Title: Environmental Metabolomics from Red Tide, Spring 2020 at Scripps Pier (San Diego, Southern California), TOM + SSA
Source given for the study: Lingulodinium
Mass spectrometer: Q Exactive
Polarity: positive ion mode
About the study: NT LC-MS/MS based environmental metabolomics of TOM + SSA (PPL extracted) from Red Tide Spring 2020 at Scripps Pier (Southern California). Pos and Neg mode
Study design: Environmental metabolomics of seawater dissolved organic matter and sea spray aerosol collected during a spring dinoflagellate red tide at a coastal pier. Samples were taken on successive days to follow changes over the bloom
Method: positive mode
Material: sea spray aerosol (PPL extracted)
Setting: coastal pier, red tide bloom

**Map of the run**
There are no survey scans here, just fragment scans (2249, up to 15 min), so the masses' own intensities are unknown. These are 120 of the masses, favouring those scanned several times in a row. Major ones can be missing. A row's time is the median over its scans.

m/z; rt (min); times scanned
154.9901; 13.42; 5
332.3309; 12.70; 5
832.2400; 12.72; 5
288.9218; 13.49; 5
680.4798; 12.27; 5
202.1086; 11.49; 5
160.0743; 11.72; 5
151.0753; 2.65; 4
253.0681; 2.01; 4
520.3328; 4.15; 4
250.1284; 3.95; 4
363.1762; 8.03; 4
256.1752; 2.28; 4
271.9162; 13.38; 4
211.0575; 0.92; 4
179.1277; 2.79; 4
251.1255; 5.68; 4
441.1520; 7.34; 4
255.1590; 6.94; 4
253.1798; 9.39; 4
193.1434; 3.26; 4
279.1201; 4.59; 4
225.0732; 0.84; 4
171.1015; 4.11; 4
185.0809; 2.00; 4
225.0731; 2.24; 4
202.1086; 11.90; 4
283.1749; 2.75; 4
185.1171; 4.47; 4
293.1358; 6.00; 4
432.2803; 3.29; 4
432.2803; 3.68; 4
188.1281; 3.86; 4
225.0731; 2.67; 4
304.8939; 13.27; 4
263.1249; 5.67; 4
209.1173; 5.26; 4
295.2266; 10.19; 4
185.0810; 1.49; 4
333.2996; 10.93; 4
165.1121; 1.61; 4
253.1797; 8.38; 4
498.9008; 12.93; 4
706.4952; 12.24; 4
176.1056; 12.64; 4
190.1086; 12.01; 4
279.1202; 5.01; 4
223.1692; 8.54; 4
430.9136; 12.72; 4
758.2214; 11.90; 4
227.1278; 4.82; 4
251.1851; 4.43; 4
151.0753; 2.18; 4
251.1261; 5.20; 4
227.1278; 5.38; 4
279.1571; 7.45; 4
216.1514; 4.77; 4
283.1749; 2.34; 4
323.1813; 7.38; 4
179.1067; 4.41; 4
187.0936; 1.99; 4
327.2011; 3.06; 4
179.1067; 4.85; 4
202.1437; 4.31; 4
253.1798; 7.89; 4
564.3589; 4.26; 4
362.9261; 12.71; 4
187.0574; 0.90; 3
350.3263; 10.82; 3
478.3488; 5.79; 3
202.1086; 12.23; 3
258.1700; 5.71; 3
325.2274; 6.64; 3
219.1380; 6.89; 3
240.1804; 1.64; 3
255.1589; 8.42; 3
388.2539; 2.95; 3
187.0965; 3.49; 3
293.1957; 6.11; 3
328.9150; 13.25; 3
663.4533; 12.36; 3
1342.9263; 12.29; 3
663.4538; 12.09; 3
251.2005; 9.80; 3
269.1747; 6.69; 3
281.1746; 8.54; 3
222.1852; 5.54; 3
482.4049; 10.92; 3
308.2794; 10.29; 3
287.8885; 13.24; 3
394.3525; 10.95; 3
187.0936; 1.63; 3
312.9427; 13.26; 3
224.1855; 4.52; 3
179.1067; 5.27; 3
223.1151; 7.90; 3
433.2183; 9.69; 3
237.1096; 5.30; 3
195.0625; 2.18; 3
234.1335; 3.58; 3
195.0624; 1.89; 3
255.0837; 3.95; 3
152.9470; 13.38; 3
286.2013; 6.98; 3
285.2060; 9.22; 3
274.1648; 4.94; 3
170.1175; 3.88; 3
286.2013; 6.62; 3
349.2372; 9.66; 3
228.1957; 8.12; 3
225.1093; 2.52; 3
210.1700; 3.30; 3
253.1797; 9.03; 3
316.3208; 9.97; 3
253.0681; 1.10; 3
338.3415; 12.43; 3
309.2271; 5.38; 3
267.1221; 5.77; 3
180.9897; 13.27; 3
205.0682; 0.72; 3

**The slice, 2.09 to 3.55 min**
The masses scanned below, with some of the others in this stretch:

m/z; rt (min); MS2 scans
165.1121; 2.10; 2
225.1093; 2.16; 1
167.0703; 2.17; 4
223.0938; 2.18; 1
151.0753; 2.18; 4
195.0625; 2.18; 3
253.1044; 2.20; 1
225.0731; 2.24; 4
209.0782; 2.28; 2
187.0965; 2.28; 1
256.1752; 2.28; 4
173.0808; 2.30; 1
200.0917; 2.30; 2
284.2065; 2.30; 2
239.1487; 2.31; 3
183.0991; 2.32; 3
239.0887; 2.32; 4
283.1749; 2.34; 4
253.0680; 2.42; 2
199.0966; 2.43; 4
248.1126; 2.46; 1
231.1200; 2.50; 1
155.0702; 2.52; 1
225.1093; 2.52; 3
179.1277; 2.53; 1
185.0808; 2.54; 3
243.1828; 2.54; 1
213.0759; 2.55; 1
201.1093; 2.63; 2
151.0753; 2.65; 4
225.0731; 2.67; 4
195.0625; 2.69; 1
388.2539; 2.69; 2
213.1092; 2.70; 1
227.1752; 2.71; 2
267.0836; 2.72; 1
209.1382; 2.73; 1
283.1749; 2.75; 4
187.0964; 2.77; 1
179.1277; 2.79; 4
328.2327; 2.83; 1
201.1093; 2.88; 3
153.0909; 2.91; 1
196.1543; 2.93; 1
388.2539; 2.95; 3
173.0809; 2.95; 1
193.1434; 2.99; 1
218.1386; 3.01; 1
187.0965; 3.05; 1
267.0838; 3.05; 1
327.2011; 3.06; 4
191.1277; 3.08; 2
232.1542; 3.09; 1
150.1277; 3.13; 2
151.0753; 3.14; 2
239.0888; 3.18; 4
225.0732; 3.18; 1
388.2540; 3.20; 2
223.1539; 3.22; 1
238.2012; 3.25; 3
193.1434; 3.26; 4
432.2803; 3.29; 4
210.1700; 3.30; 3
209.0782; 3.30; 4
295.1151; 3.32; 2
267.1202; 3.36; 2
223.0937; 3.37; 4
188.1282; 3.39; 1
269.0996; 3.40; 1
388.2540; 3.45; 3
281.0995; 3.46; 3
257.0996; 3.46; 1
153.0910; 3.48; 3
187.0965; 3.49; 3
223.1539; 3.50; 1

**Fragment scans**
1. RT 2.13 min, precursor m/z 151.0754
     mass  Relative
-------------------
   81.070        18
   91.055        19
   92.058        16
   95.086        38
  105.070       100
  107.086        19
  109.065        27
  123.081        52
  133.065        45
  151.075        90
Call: Ion formula C9H11O2+; adduct and structure open.
Peak formulas, by exact mass:
  151.075: C9H11O2+ (precursor)
  133.065: C9H9O+
  109.065: C7H9O+
  107.086: C8H11+
  105.070: C8H9+
  95.086: C7H11+
  91.055: C7H7+
  81.070: C6H9+

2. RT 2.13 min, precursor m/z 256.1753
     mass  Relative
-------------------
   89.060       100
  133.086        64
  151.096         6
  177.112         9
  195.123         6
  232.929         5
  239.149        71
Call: pentaethylene glycol, OCCOCCOCCOCCOCCO; C10H22O6, [M+NH4]+. No standard was run. Class: Organooxygen compounds.
Ranked candidates for C10H22O6 [M+NH4]+:
  pentaethylene glycol, OCCOCCOCCOCCOCCO, p=0.91
  other, p=0.09
Peak formulas, by exact mass:
  239.149: C10H23O6+
  195.123: C8H19O5+ (piece *OCCOCCOCCOCCO)
  177.112: C8H17O4+ (piece *CCOCCOCCOCCO)
  151.096: C6H15O4+ (piece *OCCOCCOCCO)
  89.060: C4H9O2+ (piece *CCOCCO)

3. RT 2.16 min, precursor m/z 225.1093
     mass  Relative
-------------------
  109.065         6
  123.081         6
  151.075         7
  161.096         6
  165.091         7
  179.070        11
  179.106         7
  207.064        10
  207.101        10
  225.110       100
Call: Ion formula probably C10H18NaO4+. This spectrum alone may not be enough to confirm it.
Peak formulas, by exact mass:
  225.110: C10H18NaO4+ (precursor)
  165.091: C10H13O2+
  151.075: C9H11O2+
  109.065: C7H9O+

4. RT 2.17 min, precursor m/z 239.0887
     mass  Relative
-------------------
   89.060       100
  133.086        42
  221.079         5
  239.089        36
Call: Likely formula C10H16O5 ([M+Na]+, ion C10H16NaO5+). This scan alone may not settle the call.
Peak formulas, by exact mass:
  239.089: C10H16NaO5+ (precursor)
  221.079: C10H14NaO4+
  89.060: C4H9O2+

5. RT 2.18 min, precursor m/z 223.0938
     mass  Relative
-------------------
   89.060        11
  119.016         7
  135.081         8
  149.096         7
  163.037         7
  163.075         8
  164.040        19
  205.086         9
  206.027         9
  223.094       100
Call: Ion formula probably C10H16NaO4+. This scan alone may not settle the call.
Peak formulas, by exact mass:
  223.094: C10H16NaO4+ (precursor)
  163.075: C10H11O2+
  163.037: C7H8NaO3+
  149.096: C10H13O+
  89.060: C4H9O2+

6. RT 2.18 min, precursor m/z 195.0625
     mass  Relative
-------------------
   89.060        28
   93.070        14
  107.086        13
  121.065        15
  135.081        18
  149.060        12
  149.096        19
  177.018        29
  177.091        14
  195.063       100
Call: Ion formula probably C8H12NaO4+. This scan alone may not settle the call.
Peak formulas, by exact mass:
  195.063: C8H12NaO4+ (precursor)
  121.065: C8H9O+
  93.070: C7H9+
  89.060: C4H9O2+

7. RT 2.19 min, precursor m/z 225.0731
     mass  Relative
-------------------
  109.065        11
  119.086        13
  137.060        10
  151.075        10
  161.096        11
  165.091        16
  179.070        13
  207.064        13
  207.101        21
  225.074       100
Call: Ion formula probably C9H14NaO5+.
Peak formulas, by exact mass:
  225.074: C9H14NaO5+ (precursor)
  207.064: C9H12NaO4+
  151.075: C9H11O2+
  137.060: C8H9O2+
  109.065: C7H9O+

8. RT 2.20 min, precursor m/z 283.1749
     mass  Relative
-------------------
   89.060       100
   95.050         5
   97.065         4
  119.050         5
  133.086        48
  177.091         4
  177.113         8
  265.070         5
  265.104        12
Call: [M+H]+ of C12H26O7, probably Hexaethylene glycol, OCCOCCOCCOCCOCCOCCO.
Ranked candidates for C12H26O7 [M+H]+:
  Hexaethylene glycol, OCCOCCOCCOCCOCCOCCO, p=0.79
  other, p=0.21
Peak formulas, by exact mass:
  177.113: C8H17O4+ (piece *CCOCCOCCOCCO)
  119.050: C8H7O+
  97.065: C6H9O+
  95.050: C6H7O+
  89.060: C4H9O2+ (piece *CCOCCO)

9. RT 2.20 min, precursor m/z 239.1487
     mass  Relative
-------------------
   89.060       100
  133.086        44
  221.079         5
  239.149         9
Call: Ion formula C10H23O6+; adduct and structure open. Class: Organooxygen compounds. May be an in-source fragment.
Peak formulas, by exact mass:
  239.149: C10H23O6+ (precursor)
  89.060: C4H9O2+

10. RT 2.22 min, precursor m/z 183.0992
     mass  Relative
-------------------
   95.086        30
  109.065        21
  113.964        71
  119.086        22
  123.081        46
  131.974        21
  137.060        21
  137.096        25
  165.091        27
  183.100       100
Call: Ion formula C6H11N6O+; adduct and structure open. Some main peaks are unassigned, so the spectrum may be mixed.

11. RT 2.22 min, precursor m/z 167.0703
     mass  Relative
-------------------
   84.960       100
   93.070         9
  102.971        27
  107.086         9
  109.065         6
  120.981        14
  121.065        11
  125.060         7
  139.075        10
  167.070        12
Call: Likely formula C9H10O3 ([M+H]+, ion C9H11O3+). Some main peaks are unassigned, so the spectrum may be mixed.

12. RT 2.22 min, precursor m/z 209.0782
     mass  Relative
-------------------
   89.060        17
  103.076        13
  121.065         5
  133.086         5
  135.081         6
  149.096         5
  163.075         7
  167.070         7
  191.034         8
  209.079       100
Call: Likely formula C9H14O4 ([M+Na]+, ion C9H14NaO4+). This scan alone may not settle the call.
Peak formulas, by exact mass:
  209.079: C9H14NaO4+ (precursor)
  167.070: C9H11O3+
  121.065: C8H9O+
  103.076: C5H11O2+
  89.060: C4H9O2+

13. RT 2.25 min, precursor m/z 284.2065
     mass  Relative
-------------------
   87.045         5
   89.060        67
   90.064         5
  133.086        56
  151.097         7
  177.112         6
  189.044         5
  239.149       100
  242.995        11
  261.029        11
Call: [M+NH4]+ of C12H26O6; best candidate, uncertain: 3,6,9,12,15-Pentaoxaheptadecan-1-ol, CCOCCOCCOCCOCCOCCO.
Ranked candidates for C12H26O6 [M+NH4]+:
  3,6,9,12,15-Pentaoxaheptadecan-1-ol, CCOCCOCCOCCOCCOCCO, p=0.53
  other, p=0.47
Peak formulas, by exact mass:
  239.149: C10H23O6+
  151.097: C6H15O4+
  89.060: C4H9O2+
  87.045: C4H7O2+

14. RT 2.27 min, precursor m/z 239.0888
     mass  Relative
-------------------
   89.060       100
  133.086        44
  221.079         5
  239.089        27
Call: Likely formula C10H16O5 ([M+Na]+, ion C10H16NaO5+). This scan alone may not settle the call.
Peak formulas, by exact mass:
  239.089: C10H16NaO5+ (precursor)
  221.079: C10H14NaO4+
  89.060: C4H9O2+

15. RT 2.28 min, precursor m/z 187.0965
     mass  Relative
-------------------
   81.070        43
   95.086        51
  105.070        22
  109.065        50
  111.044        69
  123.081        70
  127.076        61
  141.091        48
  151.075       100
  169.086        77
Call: Ion formula C9H15O4+; adduct and structure open.
Peak formulas, by exact mass:
  169.086: C9H13O3+
  151.075: C9H11O2+
  141.091: C8H13O2+
  127.076: C7H11O2+
  111.044: C6H7O2+
  109.065: C7H9O+
  105.070: C8H9+
  95.086: C7H11+
  81.070: C6H9+

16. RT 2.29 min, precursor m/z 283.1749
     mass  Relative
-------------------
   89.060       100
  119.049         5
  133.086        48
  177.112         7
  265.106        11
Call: [M+H]+ of C12H26O7, probably Hexaethylene glycol, OCCOCCOCCOCCOCCOCCO. Class: Organooxygen compounds.
Ranked candidates for C12H26O7 [M+H]+:
  Hexaethylene glycol, OCCOCCOCCOCCOCCOCCO, p=0.79
  other, p=0.21
Peak formulas, by exact mass:
  177.112: C8H17O4+ (piece *CCOCCOCCOCCO)
  119.049: C8H7O+
  89.060: C4H9O2+ (piece *CCOCCO)

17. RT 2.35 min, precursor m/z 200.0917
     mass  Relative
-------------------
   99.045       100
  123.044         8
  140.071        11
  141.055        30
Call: Ion formula C9H14NO4+; adduct and structure open.
Peak formulas, by exact mass:
  141.055: C7H9O3+
  140.071: C7H10NO2+
  123.044: C7H7O2+
  99.045: C5H7O2+

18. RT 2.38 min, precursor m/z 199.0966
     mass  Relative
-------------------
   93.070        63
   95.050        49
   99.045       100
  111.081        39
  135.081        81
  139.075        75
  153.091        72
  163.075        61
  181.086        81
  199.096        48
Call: Likely formula C10H14O4 ([M+H]+, ion C10H15O4+).
Peak formulas, by exact mass:
  199.096: C10H15O4+ (precursor)
  181.086: C10H13O3+
  163.075: C10H11O2+
  153.091: C9H13O2+
  139.075: C8H11O2+
  111.081: C7H11O+
  99.045: C5H7O2+
  95.050: C6H7O+
  93.070: C7H9+

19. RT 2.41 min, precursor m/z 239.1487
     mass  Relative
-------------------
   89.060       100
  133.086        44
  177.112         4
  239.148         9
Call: Ion formula C10H23O6+; adduct and structure open. Class: Organooxygen compounds. May be an in-source fragment.
Peak formulas, by exact mass:
  239.148: C10H23O6+ (precursor)
  177.112: C8H17O4+
  89.060: C4H9O2+

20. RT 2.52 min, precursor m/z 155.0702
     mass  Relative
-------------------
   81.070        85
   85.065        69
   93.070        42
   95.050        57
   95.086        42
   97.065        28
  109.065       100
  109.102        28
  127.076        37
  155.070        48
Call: Level 3: related to the [M+H]+ ion of 2-(hydroxymethyl)benzoic acid, O=C(O)c1ccccc1CO, with +H2 (+2.0157 Da). So [M+H]+ of C8H10O3. The link is tentative.
Peak formulas, by exact mass:
  155.070: C8H11O3+ (precursor)
  127.076: C7H11O2+
  109.065: C7H9O+
  97.065: C6H9O+
  95.050: C6H7O+
  93.070: C7H9+
  85.065: C5H9O+
  81.070: C6H9+

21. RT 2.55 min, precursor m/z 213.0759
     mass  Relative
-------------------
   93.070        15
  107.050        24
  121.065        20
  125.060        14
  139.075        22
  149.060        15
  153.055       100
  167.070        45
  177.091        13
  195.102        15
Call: Ion formula C10H13O5+; adduct and structure open.
Peak formulas, by exact mass:
  167.070: C9H11O3+
  153.055: C8H9O3+
  149.060: C9H9O2+
  139.075: C8H11O2+
  125.060: C7H9O2+
  121.065: C8H9O+
  107.050: C7H7O+
  93.070: C7H9+

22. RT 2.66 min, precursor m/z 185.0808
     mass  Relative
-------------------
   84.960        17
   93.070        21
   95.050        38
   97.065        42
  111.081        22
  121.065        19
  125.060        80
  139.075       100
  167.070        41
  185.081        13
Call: Likely formula C9H12O4 ([M+H]+, ion C9H13O4+).
Peak formulas, by exact mass:
  185.081: C9H13O4+ (precursor)
  167.070: C9H11O3+
  139.075: C8H11O2+
  125.060: C7H9O2+
  121.065: C8H9O+
  111.081: C7H11O+
  97.065: C6H9O+
  95.050: C6H7O+
  93.070: C7H9+

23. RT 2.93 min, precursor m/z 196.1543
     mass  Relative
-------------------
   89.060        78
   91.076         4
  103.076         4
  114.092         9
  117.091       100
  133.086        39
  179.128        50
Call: [M+NH4]+ of C8H18O4, probably 2-[2-(2-Ethoxyethoxy)ethoxy]ethanol, CCOCCOCCOCCO. Class: Organooxygen compounds.
Ranked candidates for C8H18O4 [M+NH4]+:
  2-[2-(2-Ethoxyethoxy)ethoxy]ethanol, CCOCCOCCOCCO, p=0.74
  other, p=0.26
Peak formulas, by exact mass:
  179.128: C8H19O4+
  117.091: C6H13O2+ (piece *CCOCCOCC)
  103.076: C5H11O2+ (piece *COCCOCC)
  91.076: C4H11O2+
  89.060: C4H9O2+

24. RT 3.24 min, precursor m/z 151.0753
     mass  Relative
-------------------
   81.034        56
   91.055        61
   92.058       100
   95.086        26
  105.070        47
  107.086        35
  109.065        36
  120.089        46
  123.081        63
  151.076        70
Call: Ion formula C9H11O2+; adduct and structure open.
Peak formulas, by exact mass:
  151.076: C9H11O2+ (precursor)
  109.065: C7H9O+
  107.086: C8H11+
  105.070: C8H9+
  95.086: C7H11+
  91.055: C7H7+
  81.034: C5H5O+

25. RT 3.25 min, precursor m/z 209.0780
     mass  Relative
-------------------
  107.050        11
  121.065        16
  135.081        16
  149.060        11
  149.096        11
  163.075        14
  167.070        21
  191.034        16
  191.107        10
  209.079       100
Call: No annotation.

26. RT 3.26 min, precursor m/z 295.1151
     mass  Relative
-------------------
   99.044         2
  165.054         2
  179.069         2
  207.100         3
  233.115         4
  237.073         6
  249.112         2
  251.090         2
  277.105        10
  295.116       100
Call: Likely formula C13H20O6 ([M+Na]+, ion C13H20NaO6+).
Peak formulas, by exact mass:
  295.116: C13H20NaO6+ (precursor)
  277.105: C13H18NaO5+
  251.090: C11H16NaO5+
  237.073: C10H14NaO5+
  233.115: C12H18NaO3+
  207.100: C10H16NaO3+
  179.069: C8H12NaO3+
  165.054: C7H10NaO3+
  99.044: C5H7O2+

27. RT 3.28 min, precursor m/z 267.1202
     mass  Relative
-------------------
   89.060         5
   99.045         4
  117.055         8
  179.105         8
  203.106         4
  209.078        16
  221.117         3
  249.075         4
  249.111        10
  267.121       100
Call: Ion formula probably C12H20NaO5+.
Peak formulas, by exact mass:
  267.121: C12H20NaO5+ (precursor)
  249.111: C12H18NaO4+
  209.078: C9H14NaO4+
  179.105: C9H16NaO2+
  117.055: C5H9O3+
  99.045: C5H7O2+
  89.060: C4H9O2+

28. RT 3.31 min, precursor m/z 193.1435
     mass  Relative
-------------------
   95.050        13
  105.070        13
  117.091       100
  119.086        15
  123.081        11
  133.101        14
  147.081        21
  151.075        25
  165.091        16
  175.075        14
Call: Likely formula C9H20O4 ([M+H]+, ion C9H21O4+).
Peak formulas, by exact mass:
  117.091: C6H13O2+
  105.070: C8H9+
  95.050: C6H7O+

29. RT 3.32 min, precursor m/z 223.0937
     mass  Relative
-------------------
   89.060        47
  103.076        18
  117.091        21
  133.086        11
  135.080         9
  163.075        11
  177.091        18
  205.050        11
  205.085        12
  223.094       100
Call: Ion formula probably C10H16NaO4+.
Peak formulas, by exact mass:
  223.094: C10H16NaO4+ (precursor)
  163.075: C10H11O2+
  117.091: C6H13O2+
  103.076: C5H11O2+
  89.060: C4H9O2+

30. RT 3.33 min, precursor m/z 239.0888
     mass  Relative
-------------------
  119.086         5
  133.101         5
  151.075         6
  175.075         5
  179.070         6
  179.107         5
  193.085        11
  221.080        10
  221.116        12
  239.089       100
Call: Likely formula C10H16O5 ([M+Na]+, ion C10H16NaO5+).
Peak formulas, by exact mass:
  239.089: C10H16NaO5+ (precursor)
  179.070: C10H11O3+
  151.075: C9H11O2+
  119.086: C9H11+

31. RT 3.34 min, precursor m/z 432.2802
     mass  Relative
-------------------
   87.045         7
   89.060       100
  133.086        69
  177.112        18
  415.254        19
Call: [M+NH4]+ of C18H38O10, probably Nonaethylene glycol, OCCOCCOCCOCCOCCOCCOCCOCCOCCO. Class: Organooxygen compounds.
Ranked candidates for C18H38O10 [M+NH4]+:
  Nonaethylene glycol, OCCOCCOCCOCCOCCOCCOCCOCCOCCO, p=0.88
  other, p=0.12
Peak formulas, by exact mass:
  415.254: C18H39O10+
  177.112: C8H17O4+ (piece *CCOCCOCCOCCO)
  89.060: C4H9O2+ (piece *CCOCCO)
  87.045: C4H7O2+

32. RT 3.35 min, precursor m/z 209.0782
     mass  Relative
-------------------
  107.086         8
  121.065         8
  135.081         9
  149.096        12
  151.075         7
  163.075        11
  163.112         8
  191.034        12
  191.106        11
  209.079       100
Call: Likely formula C9H14O4 ([M+Na]+, ion C9H14NaO4+). Another ion of the same compound would help confirm this.
Peak formulas, by exact mass:
  209.079: C9H14NaO4+ (precursor)
  151.075: C9H11O2+
  121.065: C8H9O+
  107.086: C8H11+

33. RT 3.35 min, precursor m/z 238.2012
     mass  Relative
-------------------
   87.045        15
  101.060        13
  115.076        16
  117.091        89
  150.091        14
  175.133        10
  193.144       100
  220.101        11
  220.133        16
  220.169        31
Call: Likely formula C11H24O4 ([M+NH4]+, ion C11H28NO4+).
Peak formulas, by exact mass:
  193.144: C9H21O4+
  175.133: C9H19O3+
  117.091: C6H13O2+
  115.076: C6H11O2+
  101.060: C5H9O2+
  87.045: C4H7O2+

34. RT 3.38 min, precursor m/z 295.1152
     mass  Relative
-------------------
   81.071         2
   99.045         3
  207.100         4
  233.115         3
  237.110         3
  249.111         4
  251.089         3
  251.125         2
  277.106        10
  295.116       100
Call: Likely formula C13H20O6 ([M+Na]+, ion C13H20NaO6+).
Peak formulas, by exact mass:
  295.116: C13H20NaO6+ (precursor)
  277.106: C13H18NaO5+
  251.125: C12H20NaO4+
  251.089: C11H16NaO5+
  249.111: C12H18NaO4+
  237.110: C11H18NaO4+
  233.115: C12H18NaO3+
  207.100: C10H16NaO3+
  99.045: C5H7O2+
  81.071: C6H9+

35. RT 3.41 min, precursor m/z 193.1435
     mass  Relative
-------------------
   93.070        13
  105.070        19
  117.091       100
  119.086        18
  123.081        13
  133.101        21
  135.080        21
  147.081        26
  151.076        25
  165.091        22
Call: Likely formula C9H20O4 ([M+H]+, ion C9H21O4+).
Peak formulas, by exact mass:
  117.091: C6H13O2+
  105.070: C8H9+
  93.070: C7H9+

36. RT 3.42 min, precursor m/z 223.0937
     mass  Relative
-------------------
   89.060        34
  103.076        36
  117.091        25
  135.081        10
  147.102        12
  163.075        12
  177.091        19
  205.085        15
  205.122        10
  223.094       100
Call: Ion formula probably C10H16NaO4+.
Peak formulas, by exact mass:
  223.094: C10H16NaO4+ (precursor)
  163.075: C10H11O2+
  147.102: C7H15O3+
  117.091: C6H13O2+
  103.076: C5H11O2+
  89.060: C4H9O2+

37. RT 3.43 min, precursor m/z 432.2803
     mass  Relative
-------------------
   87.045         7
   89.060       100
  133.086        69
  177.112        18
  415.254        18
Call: [M+NH4]+ of C18H38O10, probably Nonaethylene glycol, OCCOCCOCCOCCOCCOCCOCCOCCOCCO. Class: Organooxygen compounds.
Ranked candidates for C18H38O10 [M+NH4]+:
  Nonaethylene glycol, OCCOCCOCCOCCOCCOCCOCCOCCOCCO, p=0.88
  other, p=0.12
Peak formulas, by exact mass:
  415.254: C18H39O10+
  177.112: C8H17O4+ (piece *CCOCCOCCOCCO)
  89.060: C4H9O2+ (piece *CCOCCO)
  87.045: C4H7O2+

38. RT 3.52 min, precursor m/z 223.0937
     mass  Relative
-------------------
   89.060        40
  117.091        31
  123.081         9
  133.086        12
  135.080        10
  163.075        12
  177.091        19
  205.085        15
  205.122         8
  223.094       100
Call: Likely formula C10H16O4 ([M+Na]+, ion C10H16NaO4+). This scan alone may not settle the call.
Ranked candidates for C10H16O4 [M+Na]+:
  Camphoric acid, CC1(C(=O)O)CCC(C(=O)O)C1(C)C, p=0.08
  other, p=0.92
Peak formulas, by exact mass:
  223.094: C10H16NaO4+ (precursor)
  163.075: C10H11O2+
  117.091: C6H13O2+
  89.060: C4H9O2+

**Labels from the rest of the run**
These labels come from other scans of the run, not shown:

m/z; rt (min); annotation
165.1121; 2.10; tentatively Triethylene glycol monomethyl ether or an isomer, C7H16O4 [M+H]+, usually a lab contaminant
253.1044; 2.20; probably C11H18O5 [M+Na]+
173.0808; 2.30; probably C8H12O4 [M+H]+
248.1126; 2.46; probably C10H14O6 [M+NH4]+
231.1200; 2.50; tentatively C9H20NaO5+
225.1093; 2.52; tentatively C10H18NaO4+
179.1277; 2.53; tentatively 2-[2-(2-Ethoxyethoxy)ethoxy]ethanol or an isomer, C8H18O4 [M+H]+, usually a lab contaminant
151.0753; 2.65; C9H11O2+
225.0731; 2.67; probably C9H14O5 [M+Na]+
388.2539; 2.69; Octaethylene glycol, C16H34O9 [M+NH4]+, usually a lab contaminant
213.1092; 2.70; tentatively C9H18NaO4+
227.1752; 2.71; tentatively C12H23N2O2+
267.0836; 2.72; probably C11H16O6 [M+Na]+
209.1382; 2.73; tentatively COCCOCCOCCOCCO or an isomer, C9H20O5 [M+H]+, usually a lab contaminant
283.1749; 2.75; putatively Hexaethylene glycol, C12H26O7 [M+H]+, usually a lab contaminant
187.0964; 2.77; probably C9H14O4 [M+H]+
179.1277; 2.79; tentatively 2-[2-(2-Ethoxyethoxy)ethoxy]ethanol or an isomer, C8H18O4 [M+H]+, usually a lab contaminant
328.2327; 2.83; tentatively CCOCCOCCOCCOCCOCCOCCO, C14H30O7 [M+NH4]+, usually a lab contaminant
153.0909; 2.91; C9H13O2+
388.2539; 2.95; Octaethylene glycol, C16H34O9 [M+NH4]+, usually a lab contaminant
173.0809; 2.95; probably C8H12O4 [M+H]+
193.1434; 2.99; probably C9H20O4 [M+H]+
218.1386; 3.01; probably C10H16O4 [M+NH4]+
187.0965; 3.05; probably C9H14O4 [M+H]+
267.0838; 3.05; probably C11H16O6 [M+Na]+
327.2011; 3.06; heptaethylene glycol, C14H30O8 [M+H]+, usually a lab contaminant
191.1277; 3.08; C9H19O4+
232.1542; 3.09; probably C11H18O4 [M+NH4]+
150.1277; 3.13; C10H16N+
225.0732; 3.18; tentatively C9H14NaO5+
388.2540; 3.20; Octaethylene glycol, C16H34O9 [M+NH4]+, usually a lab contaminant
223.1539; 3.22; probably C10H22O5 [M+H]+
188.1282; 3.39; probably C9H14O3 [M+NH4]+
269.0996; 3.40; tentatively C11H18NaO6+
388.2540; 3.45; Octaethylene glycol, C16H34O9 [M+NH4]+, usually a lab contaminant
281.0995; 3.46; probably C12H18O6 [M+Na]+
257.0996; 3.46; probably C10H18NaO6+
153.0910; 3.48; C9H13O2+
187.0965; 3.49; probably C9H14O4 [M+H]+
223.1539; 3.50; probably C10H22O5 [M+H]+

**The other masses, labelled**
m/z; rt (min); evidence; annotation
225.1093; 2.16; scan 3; tentatively C10H18NaO4+
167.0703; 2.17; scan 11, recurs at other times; probably C9H10O3 [M+H]+ (the spectrum may be mixed) (perhaps background, or a peak's tail)
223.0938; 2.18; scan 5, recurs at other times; tentatively C10H16NaO4+ (perhaps background, or a peak's tail)
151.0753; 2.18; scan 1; C9H11O2+
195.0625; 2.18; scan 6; tentatively C8H12NaO4+
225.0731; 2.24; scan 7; tentatively C9H14NaO5+
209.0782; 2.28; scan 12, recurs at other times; probably C9H14O4 [M+Na]+ (perhaps background, or a peak's tail)
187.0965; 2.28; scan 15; C9H15O4+
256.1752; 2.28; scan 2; pentaethylene glycol, C10H22O6 [M+NH4]+, usually a lab contaminant
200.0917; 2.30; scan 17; C9H14NO4+
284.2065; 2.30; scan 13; tentatively 3,6,9,12,15-Pentaoxaheptadecan-1-ol, C12H26O6 [M+NH4]+, usually a lab contaminant
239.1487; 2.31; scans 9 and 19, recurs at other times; C10H23O6+ (perhaps background, or a peak's tail)
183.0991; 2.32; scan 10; probably C6H11N6O+ (the spectrum may be mixed)
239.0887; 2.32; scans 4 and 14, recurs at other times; probably C10H16O5 [M+Na]+ (perhaps background, or a peak's tail)
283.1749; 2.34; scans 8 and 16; likely Hexaethylene glycol, C12H26O7 [M+H]+, usually a lab contaminant
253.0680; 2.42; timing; probably [M+Na]+ of the molecule that gives 248.1126 (C10H14O6)
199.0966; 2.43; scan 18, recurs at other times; probably C10H14O4 [M+H]+ (perhaps background, or a peak's tail)
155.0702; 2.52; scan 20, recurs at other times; probably C8H10O3 [M+H]+ (perhaps background, or a peak's tail)
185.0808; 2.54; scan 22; probably C9H12O4 [M+H]+
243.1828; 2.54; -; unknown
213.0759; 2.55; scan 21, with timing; probably [M+H-H2O]+ of the molecule that gives 248.1126 (C10H14O6)
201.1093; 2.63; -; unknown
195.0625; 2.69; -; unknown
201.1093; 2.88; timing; probably [M+Na]+ of the molecule that gives 196.1543 (likely 2-[2-(2-Ethoxyethoxy)ethoxy]ethanol), usually a lab contaminant
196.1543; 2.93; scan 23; likely 2-[2-(2-Ethoxyethoxy)ethoxy]ethanol, C8H18O4 [M+NH4]+, usually a lab contaminant
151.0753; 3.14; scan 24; C9H11O2+
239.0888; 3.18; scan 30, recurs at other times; probably C10H16O5 [M+Na]+ (perhaps background, or a peak's tail)
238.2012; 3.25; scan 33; probably C11H24O4 [M+NH4]+
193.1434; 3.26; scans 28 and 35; probably C9H20O4 [M+H]+
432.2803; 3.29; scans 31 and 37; likely Nonaethylene glycol, C18H38O10 [M+NH4]+, usually a lab contaminant
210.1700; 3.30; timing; probably [M+NH4]+ of the molecule that gives 193.1434 (C9H20O4)
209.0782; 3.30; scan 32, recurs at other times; probably C9H14O4 [M+Na]+ (perhaps background, or a peak's tail)
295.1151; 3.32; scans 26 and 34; probably C13H20O6 [M+Na]+
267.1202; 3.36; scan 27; tentatively C12H20NaO5+
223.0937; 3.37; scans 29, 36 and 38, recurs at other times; probably C10H16O4 [M+Na]+ (perhaps background, or a peak's tail)

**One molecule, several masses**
- At 2.46 min, 3 masses probably come from one molecule, C10H14O6: 248.1126 [M+NH4]+, 253.0680 [M+Na]+ and 213.0759 [M+H-H2O]+.
- At 2.93 min, 2 masses probably come from one molecule, likely 2-[2-(2-Ethoxyethoxy)ethoxy]ethanol (C8H18O4), usually a lab contaminant: 196.1543 [M+NH4]+ and 201.1093 [M+Na]+.
- At 3.26 min, 2 masses probably come from one molecule, C9H20O4: 193.1434 [M+H]+ and 210.1700 [M+NH4]+.